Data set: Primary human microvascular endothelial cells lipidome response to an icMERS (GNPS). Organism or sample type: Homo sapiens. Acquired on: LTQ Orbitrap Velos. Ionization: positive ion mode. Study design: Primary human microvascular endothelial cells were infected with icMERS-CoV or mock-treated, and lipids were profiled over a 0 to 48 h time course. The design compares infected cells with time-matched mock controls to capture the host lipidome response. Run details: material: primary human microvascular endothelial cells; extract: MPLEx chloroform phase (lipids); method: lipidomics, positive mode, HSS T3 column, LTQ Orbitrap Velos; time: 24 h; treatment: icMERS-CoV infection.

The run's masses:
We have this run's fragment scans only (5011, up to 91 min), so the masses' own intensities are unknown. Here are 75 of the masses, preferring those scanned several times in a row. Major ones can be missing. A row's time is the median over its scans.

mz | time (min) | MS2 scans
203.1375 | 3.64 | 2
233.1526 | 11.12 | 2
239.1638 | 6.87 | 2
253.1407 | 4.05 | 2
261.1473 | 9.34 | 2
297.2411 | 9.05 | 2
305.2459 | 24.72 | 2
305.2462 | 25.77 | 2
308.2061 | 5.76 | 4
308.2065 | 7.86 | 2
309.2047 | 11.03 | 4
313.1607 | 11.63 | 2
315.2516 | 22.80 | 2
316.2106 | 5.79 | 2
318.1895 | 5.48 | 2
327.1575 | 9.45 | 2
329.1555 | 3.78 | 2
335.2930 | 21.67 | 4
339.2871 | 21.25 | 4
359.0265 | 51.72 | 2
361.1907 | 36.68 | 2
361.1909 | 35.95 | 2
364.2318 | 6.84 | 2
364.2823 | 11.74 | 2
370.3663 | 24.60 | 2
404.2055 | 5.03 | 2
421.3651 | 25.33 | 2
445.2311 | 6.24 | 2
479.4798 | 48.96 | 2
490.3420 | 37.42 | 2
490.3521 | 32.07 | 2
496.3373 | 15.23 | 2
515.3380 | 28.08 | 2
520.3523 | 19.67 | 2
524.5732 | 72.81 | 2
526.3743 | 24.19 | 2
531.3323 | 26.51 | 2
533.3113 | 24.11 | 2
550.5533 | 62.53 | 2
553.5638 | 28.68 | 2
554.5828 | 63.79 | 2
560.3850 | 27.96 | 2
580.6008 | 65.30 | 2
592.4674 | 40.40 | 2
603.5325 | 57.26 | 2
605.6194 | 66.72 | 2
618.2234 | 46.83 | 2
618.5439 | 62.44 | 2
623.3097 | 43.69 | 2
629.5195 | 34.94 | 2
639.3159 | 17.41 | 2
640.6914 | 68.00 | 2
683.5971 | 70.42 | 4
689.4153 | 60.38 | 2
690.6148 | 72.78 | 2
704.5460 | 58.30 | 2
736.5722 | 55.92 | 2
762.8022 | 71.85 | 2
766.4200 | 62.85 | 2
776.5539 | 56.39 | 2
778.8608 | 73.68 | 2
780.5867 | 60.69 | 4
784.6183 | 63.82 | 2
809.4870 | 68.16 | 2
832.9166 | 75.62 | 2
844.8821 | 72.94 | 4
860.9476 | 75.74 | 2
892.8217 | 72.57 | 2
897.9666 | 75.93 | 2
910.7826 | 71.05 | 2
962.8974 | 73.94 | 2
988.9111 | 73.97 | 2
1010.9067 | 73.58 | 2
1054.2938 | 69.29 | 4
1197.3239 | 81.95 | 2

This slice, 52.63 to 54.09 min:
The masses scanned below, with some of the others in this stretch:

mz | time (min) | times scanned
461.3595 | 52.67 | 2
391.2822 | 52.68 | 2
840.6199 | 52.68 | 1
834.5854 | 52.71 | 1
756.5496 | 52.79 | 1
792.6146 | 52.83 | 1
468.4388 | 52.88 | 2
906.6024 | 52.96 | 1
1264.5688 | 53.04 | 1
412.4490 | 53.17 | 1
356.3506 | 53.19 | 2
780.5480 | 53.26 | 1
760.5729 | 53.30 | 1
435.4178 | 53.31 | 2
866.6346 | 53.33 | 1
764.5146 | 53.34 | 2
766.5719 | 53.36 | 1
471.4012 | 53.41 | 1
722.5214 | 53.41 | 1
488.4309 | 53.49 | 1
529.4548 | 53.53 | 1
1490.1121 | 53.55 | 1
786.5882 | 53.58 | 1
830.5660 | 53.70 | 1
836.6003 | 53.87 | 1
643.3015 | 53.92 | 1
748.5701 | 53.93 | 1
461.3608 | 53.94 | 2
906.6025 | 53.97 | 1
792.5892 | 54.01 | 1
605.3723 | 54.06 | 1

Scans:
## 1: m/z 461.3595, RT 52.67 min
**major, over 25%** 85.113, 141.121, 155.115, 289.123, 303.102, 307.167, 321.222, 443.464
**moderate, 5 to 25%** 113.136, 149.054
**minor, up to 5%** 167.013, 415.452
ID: The ion is C29H49O4+. This scan alone may not settle the call. Some main peaks are unassigned, so the spectrum may be mixed.

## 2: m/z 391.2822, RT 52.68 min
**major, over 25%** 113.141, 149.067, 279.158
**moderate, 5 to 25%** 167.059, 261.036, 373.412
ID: Likely formula C24H38O4 ([M+H]+, ion C24H39O4+). Some main peaks are unassigned, so the spectrum may be mixed.

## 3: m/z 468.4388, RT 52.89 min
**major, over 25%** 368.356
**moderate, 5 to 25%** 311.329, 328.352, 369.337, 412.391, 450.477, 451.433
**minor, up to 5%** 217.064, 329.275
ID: Tentative composition C29H58NO3+.

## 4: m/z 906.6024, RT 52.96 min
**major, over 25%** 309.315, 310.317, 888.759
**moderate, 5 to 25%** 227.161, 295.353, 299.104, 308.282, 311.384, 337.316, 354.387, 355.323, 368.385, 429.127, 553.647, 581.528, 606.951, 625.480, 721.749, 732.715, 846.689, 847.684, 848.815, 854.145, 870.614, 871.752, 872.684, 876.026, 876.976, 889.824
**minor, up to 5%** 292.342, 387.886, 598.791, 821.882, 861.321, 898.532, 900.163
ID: Tentative composition C47H89NO13P+. This scan alone may not settle the call. Some main peaks are unassigned, so the spectrum may be mixed.

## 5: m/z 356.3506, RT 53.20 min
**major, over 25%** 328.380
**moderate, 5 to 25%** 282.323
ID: The ion is C22H46NO2+. Some main peaks are unassigned, so the spectrum may be mixed.

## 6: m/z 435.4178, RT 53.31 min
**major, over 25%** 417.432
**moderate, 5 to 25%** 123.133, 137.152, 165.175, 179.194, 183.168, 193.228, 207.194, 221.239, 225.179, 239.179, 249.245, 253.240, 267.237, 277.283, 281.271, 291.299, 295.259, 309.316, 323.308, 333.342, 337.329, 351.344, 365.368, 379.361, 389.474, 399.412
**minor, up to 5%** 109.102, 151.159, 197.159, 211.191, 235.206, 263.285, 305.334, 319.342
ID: The ion is C29H55O2+. This scan alone may not settle the call. Some main peaks are unassigned, so the spectrum may be mixed.

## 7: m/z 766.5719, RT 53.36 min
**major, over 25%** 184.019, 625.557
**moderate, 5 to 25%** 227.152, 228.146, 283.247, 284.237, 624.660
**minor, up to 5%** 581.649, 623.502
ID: Tentative composition C44H81NO7P+. This scan alone may not settle the call. Some main peaks are unassigned, so the spectrum may be mixed.

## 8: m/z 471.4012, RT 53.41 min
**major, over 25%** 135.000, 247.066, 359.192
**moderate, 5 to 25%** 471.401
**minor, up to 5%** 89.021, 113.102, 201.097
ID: Tentative composition C28H55O5+. This scan alone may not settle the call. Some main peaks are unassigned, so the spectrum may be mixed.

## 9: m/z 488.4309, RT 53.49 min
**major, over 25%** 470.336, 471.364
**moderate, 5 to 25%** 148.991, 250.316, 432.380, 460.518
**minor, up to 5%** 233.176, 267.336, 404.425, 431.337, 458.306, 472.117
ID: Tentative composition C28H58NO5+. This scan alone may not settle the call. Some main peaks are unassigned, so the spectrum may be mixed.

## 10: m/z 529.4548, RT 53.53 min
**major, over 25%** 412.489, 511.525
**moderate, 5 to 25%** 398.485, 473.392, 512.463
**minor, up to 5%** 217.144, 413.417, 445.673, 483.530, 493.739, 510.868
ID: Tentative composition C30H61N2O5+. This ion alone may not settle the call. Some main peaks are unassigned, so the spectrum may be mixed.

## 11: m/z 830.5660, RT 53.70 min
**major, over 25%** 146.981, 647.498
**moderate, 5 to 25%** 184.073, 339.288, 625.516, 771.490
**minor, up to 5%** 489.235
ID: Likely formula C46H82NO8P ([M+Na]+, ion C46H82NNaO8P+). Likely class: Glycerophospholipids.
Annotated peaks: 146.981 C2H5NaO4P+; 339.288 C21H39O3+; 489.235 C25H39NaO6P+; 771.490 C43H73NaO8P+ loss of C3H9N

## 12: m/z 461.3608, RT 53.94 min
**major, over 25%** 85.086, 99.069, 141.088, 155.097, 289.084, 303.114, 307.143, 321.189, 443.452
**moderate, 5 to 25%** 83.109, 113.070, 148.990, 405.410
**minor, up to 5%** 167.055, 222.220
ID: The ion is C29H49O4+. This scan alone may not settle the call. Some main peaks are unassigned, so the spectrum may be mixed.

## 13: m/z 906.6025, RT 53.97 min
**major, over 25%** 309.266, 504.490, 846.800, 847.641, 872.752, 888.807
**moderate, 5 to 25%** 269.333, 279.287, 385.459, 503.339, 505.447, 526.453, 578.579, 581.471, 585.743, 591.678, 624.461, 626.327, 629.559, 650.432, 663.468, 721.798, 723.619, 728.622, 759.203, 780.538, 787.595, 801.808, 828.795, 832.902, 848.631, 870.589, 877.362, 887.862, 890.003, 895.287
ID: Tentative composition C47H89NO13P+. Some main peaks are unassigned, so the spectrum may be mixed.

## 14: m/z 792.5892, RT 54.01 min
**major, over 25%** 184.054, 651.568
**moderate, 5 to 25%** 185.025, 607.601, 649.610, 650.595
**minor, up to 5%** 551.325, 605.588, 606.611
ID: Tentative composition C46H83NO7P+. This scan alone may not settle the call.
Annotated peaks: 607.601 C40H79O3+ loss of C6H4NO4P; 649.610 C42H81O4+ loss of C4H2NO3P; 650.595 C45H78O2+•; 651.568 C44H75O3+ loss of C2H8NO4P

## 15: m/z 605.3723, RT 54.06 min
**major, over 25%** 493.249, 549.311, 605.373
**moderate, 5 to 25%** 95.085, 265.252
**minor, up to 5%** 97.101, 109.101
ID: Losses from the precursor: C4H8 to 549.311. Fragments with one fitting formula: 95.085 C7H11+. Formula candidates: C27H57O14+, score 0.43; C38H54O4P+, score 0.43; C28H53N4O10+, score 0.10.

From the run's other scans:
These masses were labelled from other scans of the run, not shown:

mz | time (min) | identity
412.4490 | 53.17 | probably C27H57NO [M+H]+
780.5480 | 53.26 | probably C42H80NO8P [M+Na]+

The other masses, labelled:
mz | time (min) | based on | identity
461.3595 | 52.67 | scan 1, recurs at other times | probably C29H49O4+ (the spectrum may be mixed) (perhaps background, or a peak's tail)
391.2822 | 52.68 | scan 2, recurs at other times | probably C24H38O4 [M+H]+ (the spectrum may be mixed) (perhaps background, or a peak's tail)
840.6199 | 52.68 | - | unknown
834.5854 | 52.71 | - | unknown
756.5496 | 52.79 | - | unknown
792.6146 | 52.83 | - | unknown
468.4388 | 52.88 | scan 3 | tentatively C29H58NO3+
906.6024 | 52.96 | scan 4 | tentatively C47H89NO13P+ (the spectrum may be mixed)
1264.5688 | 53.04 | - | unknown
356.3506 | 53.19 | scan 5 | probably C22H46NO2+ (the spectrum may be mixed)
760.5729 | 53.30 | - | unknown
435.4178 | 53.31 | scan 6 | probably C29H55O2+ (the spectrum may be mixed)
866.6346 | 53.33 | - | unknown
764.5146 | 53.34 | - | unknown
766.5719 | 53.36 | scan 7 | tentatively C44H81NO7P+ (the spectrum may be mixed)
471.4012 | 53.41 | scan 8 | tentatively C28H55O5+ (the spectrum may be mixed)
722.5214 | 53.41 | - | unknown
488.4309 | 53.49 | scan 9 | tentatively C28H58NO5+ (the spectrum may be mixed)
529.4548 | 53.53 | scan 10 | tentatively C30H61N2O5+ (the spectrum may be mixed)
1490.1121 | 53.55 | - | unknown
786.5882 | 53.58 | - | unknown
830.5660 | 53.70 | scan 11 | probably C46H82NO8P [M+Na]+
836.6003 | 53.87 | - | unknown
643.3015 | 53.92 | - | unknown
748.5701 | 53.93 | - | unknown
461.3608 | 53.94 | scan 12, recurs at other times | probably C29H49O4+ (the spectrum may be mixed) (perhaps background, or a peak's tail)
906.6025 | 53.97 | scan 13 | tentatively C47H89NO13P+ (the spectrum may be mixed)
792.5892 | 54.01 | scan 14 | tentatively C46H83NO7P+
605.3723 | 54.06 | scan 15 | unknown